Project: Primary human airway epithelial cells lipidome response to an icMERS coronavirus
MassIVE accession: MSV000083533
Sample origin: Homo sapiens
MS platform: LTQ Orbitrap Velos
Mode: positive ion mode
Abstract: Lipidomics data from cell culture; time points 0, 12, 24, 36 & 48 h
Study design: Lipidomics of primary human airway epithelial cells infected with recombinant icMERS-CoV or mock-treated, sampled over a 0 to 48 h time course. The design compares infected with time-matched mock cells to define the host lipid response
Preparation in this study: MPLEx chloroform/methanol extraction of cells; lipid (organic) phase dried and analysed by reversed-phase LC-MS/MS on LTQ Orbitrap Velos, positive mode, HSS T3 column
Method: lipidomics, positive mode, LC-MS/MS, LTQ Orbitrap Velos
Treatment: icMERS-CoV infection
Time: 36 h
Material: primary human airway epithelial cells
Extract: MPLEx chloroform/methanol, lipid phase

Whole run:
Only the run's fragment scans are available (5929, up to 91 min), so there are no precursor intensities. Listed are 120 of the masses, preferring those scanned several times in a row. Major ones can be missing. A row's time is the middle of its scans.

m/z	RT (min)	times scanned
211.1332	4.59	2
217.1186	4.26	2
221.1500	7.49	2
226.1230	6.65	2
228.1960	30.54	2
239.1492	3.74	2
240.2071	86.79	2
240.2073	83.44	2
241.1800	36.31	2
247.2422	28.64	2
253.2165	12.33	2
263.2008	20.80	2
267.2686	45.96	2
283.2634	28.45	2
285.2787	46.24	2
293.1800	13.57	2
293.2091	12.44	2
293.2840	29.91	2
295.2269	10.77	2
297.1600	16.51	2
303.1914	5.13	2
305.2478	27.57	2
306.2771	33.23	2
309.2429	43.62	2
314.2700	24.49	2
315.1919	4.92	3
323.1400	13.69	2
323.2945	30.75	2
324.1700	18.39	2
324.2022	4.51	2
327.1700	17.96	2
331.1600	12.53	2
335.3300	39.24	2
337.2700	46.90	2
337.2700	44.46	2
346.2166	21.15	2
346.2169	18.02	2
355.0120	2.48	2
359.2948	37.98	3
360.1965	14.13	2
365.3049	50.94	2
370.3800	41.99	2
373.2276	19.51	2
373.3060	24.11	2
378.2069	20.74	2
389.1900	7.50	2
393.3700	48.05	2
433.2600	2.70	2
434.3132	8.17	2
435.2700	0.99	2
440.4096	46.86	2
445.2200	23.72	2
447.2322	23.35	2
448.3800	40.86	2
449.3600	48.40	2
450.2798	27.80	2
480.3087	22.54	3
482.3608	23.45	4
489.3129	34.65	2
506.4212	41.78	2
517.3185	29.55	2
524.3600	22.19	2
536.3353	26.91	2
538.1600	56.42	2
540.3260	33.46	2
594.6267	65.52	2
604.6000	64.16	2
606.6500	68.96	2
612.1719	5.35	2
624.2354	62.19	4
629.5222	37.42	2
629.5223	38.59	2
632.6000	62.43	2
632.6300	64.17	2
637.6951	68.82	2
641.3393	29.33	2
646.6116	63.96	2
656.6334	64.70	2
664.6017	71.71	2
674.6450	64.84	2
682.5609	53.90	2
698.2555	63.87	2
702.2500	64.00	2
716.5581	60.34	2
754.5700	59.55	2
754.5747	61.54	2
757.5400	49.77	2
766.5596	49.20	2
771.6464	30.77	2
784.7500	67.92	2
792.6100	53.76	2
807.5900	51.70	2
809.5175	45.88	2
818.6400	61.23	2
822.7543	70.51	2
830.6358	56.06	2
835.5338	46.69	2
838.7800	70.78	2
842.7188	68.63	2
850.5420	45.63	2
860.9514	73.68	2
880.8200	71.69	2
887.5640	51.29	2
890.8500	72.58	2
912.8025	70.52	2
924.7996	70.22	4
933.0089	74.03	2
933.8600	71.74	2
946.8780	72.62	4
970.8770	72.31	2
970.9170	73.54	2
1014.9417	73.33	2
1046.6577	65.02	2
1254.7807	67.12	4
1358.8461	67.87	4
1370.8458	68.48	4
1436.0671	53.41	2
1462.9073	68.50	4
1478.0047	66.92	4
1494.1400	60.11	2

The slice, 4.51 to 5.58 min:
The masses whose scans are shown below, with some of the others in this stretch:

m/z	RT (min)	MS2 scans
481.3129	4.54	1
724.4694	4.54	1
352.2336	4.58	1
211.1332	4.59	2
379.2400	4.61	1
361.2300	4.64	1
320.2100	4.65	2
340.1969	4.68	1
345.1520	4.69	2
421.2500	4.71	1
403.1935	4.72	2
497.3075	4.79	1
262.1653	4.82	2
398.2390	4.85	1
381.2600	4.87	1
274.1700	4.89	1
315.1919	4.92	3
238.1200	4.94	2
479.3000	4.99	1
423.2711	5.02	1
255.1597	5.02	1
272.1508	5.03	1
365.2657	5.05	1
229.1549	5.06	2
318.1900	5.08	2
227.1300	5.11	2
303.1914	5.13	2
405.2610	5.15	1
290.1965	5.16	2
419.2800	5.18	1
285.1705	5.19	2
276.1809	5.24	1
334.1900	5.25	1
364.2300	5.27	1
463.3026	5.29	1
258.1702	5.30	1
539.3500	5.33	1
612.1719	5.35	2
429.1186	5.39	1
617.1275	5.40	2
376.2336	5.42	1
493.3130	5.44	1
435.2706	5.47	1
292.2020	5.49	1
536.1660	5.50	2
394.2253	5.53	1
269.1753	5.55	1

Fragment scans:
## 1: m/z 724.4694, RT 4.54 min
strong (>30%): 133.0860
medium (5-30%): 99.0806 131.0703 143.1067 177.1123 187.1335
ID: Best ion formula, uncertain: C32H70NO16+. Confidence 0.65.
Assigned peaks:
m/z 99.0806 C6H11O+
m/z 131.0703 C6H11O3+
m/z 133.0860 C6H13O3+
m/z 143.1067 C8H15O2+
m/z 177.1123 C8H17O4+
m/z 187.1335 C10H19O3+
Chance of each structure for C32H66O16 [M+NH4]+:
OCCOCCOCCOCCOCCOCCOCCOCCCCOCCOCCOCCOCCOCCOCCOCCO (in silico), p=0.16
not listed, p=0.84

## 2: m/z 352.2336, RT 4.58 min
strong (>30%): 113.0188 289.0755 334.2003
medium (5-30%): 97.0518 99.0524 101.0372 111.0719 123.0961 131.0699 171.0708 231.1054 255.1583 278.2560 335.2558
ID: Best ion formula, uncertain: C16H34NO7+. A better scan would help confirm this. Much of the strong signal is not assigned to this ion.

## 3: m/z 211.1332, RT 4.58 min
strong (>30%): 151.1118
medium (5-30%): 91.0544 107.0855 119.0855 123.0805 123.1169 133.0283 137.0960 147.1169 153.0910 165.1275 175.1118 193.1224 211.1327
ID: C12H19O3+; most likely C12H18O3 as [M+H]+. No structure assigned. Confidence 0.85.
Assigned peaks:
m/z 91.0544 C7H7+
m/z 107.0855 C8H11+
m/z 119.0855 C9H11+ loss of C3H8O3
m/z 123.0805 C8H11O+ loss of C4H8O2
m/z 123.1169 C9H15+ loss of C3H4O3
m/z 137.0960 C9H13O+ loss of C3H6O2
m/z 147.1169 C11H15+ loss of CH2O2 + H2O
m/z 151.1118 C10H15O+ loss of C2H4O2
m/z 153.0910 C9H13O2+ loss of C3H6O
m/z 165.1275 C11H17O+ loss of CH2O2
m/z 175.1118 C12H15O+ loss of 2 H2O
m/z 193.1224 C12H17O2+ loss of H2O
m/z 211.1327 C12H19O3+ (precursor)

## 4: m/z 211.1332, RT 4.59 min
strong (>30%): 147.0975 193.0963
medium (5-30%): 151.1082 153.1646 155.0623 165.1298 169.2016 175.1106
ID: Ion formula C12H19O3+; adduct and structure open. A better scan would help confirm this. Much of the strong signal is not assigned to this ion.

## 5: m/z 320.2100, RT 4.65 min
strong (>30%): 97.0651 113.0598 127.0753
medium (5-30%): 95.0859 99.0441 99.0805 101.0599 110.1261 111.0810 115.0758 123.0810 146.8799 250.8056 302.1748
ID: Low-mass fragments fit 115.0758 C6H11O2+, 111.0810 C7H11O+, 101.0599 C5H9O2+, 97.0651 C6H9O+, 95.0859 C7H11+. Formula: undetermined. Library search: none.

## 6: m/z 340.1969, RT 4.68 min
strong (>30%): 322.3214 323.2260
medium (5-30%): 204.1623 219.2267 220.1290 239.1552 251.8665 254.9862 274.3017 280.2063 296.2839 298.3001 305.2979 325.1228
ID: Best ion formula, uncertain: C14H30NO8+. Another ion of the same compound would help confirm this. Much of the strong signal is not assigned to this ion.

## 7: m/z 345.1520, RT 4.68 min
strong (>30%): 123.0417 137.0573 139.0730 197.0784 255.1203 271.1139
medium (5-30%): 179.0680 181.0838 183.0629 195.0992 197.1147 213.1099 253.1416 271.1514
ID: C14H26NaO8+; most likely C14H26O8 as [M+Na]+. No structure assigned. Confidence 0.77.
Assigned peaks:
m/z 123.0417 C5H8NaO2+
m/z 137.0573 C6H10NaO2+
m/z 139.0730 C6H12NaO2+
m/z 179.0680 C8H12NaO3+
m/z 181.0838 C8H14NaO3+
m/z 183.0629 C7H12NaO4+
m/z 195.0992 C9H16NaO3+
m/z 197.0784 C8H14NaO4+
m/z 197.1147 C9H18NaO3+
m/z 213.1099 C9H18NaO4+
m/z 253.1416 C12H22NaO4+ loss of C2H4O4
m/z 255.1203 C11H20NaO5+ loss of C3H6O3
m/z 271.1139 C11H20NaO6+ loss of C3H6O2
m/z 271.1514 C12H24NaO5+ loss of C2H2O3

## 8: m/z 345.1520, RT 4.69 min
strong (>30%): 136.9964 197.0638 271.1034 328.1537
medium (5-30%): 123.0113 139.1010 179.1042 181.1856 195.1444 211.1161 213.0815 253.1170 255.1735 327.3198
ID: Best ion formula, uncertain: C14H26NaO8+. A better scan would help confirm this. Much of the strong signal is not assigned to this ion.

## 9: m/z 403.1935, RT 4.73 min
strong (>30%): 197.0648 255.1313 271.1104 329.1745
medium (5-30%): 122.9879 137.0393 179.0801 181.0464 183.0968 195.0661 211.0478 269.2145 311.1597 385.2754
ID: Best ion formula, uncertain: C17H32NaO9+. A better scan would help confirm this. Much of the strong signal is not assigned to this ion.

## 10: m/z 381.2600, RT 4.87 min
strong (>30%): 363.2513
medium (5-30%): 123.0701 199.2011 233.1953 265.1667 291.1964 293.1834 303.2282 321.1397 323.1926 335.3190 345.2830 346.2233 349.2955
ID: Mass differences fit H2O to 363.2513, HCl to 345.2830. Formula: undetermined. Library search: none.

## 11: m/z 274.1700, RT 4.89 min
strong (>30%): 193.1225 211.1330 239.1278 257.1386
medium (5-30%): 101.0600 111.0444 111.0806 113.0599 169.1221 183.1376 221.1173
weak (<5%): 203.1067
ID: Formula: undetermined. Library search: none.

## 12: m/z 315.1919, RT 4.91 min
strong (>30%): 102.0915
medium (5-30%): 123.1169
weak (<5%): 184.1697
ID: Best ion formula, uncertain: C15H27N2O5+. Another ion of the same compound would help confirm this. Confidence 0.72.
Assigned peaks:
m/z 102.0915 C5H12NO+
m/z 123.1169 C9H15+
m/z 184.1697 C11H22NO+

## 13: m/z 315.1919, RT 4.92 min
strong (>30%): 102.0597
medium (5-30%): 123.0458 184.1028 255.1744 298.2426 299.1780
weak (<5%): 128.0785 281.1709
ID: Best ion formula, uncertain: C15H27N2O5+. Another ion of the same compound would help confirm this. Much of the strong signal is not assigned to this ion.

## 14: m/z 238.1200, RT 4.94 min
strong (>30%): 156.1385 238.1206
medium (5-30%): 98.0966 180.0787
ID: Candidate ion formulas, none certain: C9H21NO4P+ 0.54. Under C9H21NO4P+: peaks explained: 180.0787 C6H15NO3P+, 156.1385 C9H18NO+, 98.0966 C6H12N+. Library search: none.

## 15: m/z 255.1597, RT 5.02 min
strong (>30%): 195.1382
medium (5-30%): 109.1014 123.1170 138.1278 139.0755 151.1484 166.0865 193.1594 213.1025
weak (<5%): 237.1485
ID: Best ion formula, uncertain: C14H23O4+. Confidence 0.63.
Assigned peaks:
m/z 109.1014 C8H13+
m/z 123.1170 C9H15+
m/z 139.0755 C8H11O2+
m/z 151.1484 C11H19+
m/z 193.1594 C13H21O+ loss of CH2O3
m/z 195.1382 C12H19O2+ loss of C2H4O2
m/z 237.1485 C14H21O3+ loss of H2O

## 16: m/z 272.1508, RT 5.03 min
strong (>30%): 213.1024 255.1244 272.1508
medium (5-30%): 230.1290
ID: C14H18N5O+; most likely C14H17N5O as [M+H]+. No structure assigned. Confidence 0.94.
Assigned peaks:
m/z 213.1024 C13H13N2O+ loss of CH5N3
m/z 230.1290 C13H16N3O+ loss of CH2N2
m/z 255.1244 C14H15N4O+ loss of NH3
m/z 272.1508 C14H18N5O+ (precursor)

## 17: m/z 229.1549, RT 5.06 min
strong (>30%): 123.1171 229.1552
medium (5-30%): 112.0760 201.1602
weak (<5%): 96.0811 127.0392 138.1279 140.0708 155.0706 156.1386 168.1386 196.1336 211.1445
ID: Ion formula C11H21N2O3+; adduct and structure open. Confidence 0.90.
Assigned peaks:
m/z 96.0811 C6H10N+
m/z 112.0760 C6H10NO+
m/z 123.1171 C9H15+
m/z 127.0392 C6H7O3+
m/z 138.1279 C9H16N+ loss of C2H5NO3
m/z 140.0708 C7H10NO2+ loss of C4H11NO
m/z 155.0706 C8H11O3+ loss of C3H10N2
m/z 156.1386 C9H18NO+ loss of C2H3NO2
m/z 168.1386 C10H18NO+ loss of CH3NO2
m/z 201.1602 C10H21N2O2+ loss of CO
m/z 211.1445 C11H19N2O2+ loss of H2O
m/z 229.1552 C11H21N2O3+ (precursor)
Chance of each structure for C11H20N2O3 [M+H]+:
a-Methyldethiobiotin, CC(CCCCC1NC(O)=NC1C)C(=O)O, p=0.16
CC1C(NC(N)=O)CCC(C(=O)O)C1(C)C, p=0.04
not listed, p=0.80

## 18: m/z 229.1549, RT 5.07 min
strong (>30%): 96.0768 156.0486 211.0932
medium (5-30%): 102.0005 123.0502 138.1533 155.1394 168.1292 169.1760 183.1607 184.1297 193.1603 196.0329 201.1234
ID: Best ion formula, uncertain: C11H21N2O3+. A better scan would help confirm this. Much of the strong signal is not assigned to this ion.

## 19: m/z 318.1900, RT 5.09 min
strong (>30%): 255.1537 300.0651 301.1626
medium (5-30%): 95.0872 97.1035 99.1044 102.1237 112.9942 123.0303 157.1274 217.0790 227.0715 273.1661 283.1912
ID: Mass differences fit NH3 to 301.1626. Formula: undetermined. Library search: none.

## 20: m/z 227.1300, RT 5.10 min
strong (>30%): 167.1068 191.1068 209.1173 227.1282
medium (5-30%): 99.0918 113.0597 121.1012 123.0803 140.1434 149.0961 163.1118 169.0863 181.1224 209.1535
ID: Low-mass fragments fit 140.1434 C9H18N+, 121.1012 C9H13+, 99.0918 C5H11N2+. Formula: undetermined. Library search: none.

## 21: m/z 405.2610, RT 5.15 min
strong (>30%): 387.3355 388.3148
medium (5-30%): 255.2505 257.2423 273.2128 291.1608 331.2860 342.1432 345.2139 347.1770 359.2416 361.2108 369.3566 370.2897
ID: Best ion formula, uncertain: C22H38NaO5+. A better scan would help confirm this. Much of the strong signal is not assigned to this ion.

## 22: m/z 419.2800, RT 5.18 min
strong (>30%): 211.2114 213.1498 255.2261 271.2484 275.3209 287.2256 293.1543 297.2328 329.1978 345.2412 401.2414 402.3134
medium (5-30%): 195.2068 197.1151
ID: Best ion formula, uncertain: C25H39O5+. A better scan would help confirm this. Much of the strong signal is not assigned to this ion.

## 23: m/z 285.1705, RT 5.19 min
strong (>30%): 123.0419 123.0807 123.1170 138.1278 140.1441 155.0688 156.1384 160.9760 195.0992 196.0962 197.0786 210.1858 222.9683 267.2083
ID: Mass differences fit C6H10O5 to 123.1170. Low-mass fragments fit 140.1441 C9H18N+, 138.1278 C9H16N+, 123.1170 C9H15+, 123.0807 C8H11O+. Candidate ion formulas, none certain: C16H21N4O+ 0.12. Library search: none.

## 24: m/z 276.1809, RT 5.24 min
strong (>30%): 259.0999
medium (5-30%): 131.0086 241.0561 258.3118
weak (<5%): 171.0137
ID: Best ion formula, uncertain: C13H26NO5+. Another ion of the same compound would help confirm this. Much of the strong signal is not assigned to this ion.

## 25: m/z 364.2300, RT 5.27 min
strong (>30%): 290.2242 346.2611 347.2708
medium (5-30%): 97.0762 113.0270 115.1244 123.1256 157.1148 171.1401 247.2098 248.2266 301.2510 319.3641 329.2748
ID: Low-mass fragments fit 97.0762 C5H9N2+. Formula: undetermined. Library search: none.

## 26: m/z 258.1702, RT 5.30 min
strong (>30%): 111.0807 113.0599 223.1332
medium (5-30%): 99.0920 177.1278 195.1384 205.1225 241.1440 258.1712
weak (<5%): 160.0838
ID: C13H24NO4+; most likely C13H20O4 as [M+NH4]+. No structure assigned. Confidence 0.97. Likely class: Lactones.
Assigned peaks:
m/z 111.0807 C7H11O+
m/z 113.0599 C6H9O2+
m/z 177.1278 C12H17O+
m/z 195.1384 C12H19O2+ loss of CH5NO2
m/z 205.1225 C13H17O2+ loss of 2 H2O + NH3
m/z 223.1332 C13H19O3+ loss of H2O + NH3
m/z 241.1440 C13H21O4+ loss of NH3
m/z 258.1712 C13H24NO4+ (precursor)

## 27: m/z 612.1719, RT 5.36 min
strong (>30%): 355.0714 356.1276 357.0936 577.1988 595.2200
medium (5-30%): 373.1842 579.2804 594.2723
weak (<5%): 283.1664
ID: Best ion formula, uncertain: C30H30NO13+. Another ion of the same compound would help confirm this. Much of the strong signal is not assigned to this ion.

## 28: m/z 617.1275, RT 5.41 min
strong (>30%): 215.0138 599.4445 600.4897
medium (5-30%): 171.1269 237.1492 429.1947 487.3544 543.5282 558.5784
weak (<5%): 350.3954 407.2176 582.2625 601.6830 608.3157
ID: Best ion formula, uncertain: C30H26NaO13+. A better scan would help confirm this.

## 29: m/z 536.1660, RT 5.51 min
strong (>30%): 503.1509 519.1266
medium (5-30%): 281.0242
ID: Reads as siloxane background ion. A better scan would help confirm this. Confidence 0.93.

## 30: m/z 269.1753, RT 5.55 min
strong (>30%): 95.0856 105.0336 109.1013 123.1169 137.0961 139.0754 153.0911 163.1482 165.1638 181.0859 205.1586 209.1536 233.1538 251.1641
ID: Ion formula C15H25O4+; adduct and structure open. Confidence 0.99.
Assigned peaks:
m/z 95.0856 C7H11+
m/z 105.0336 C7H5O+
m/z 109.1013 C8H13+
m/z 123.1169 C9H15+
m/z 137.0961 C9H13O+
m/z 139.0754 C8H11O2+
m/z 153.0911 C9H13O2+
m/z 163.1482 C12H19+
m/z 165.1638 C12H21+
m/z 181.0859 C10H13O3+ loss of C5H12O
m/z 205.1586 C14H21O+ loss of CH2O2 + H2O
m/z 209.1536 C13H21O2+ loss of C2H4O2
m/z 233.1538 C15H21O2+ loss of 2 H2O
m/z 251.1641 C15H23O3+ loss of H2O

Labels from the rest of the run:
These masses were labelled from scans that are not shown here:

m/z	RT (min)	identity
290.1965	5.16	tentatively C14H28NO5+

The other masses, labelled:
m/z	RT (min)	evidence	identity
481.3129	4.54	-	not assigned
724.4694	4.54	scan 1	tentatively C32H70NO16+
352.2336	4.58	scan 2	tentatively C16H34NO7+ (the spectrum may be mixed)
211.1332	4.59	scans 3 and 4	probably C12H18O3 [M+H]+
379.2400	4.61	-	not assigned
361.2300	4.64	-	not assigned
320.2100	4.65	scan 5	not assigned
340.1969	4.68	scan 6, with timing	probably [M+NH4]+ of the molecule that gives 345.1520 (C14H26O8)
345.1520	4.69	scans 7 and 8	probably C14H26O8 [M+Na]+
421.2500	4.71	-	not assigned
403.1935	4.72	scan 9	tentatively C17H32NaO9+ (the spectrum may be mixed)
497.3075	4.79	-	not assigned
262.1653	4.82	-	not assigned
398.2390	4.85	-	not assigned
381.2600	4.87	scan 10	not assigned
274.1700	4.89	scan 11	not assigned
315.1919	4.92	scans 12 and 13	tentatively C15H27N2O5+
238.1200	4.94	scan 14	not assigned
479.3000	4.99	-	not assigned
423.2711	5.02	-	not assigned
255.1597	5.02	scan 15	tentatively C14H23O4+
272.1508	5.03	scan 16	probably C14H17N5O [M+H]+
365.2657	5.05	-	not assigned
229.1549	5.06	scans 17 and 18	C11H21N2O3+
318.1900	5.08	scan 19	not assigned
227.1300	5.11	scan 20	not assigned
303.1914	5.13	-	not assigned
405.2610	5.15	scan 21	tentatively C22H38NaO5+ (the spectrum may be mixed)
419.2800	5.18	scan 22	tentatively C25H39O5+ (the spectrum may be mixed)
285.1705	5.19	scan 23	not assigned
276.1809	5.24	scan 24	tentatively C13H26NO5+ (the spectrum may be mixed)
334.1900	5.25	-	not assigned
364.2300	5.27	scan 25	not assigned
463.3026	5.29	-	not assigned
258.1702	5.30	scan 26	probably C13H20O4 [M+NH4]+
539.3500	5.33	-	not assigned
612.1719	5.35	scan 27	tentatively C30H30NO13+ (the spectrum may be mixed)
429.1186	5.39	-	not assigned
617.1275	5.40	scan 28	tentatively C30H26NaO13+
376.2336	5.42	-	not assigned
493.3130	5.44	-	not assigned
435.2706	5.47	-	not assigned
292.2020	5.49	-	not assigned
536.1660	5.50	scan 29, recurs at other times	probably a siloxane background ion (perhaps background, or a peak's tail)
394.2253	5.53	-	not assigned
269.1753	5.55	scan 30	C15H25O4+

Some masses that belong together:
- At 4.69 min, 2 masses probably come from one molecule, C14H26O8: 345.1520 [M+Na]+ and 340.1969 [M+NH4]+.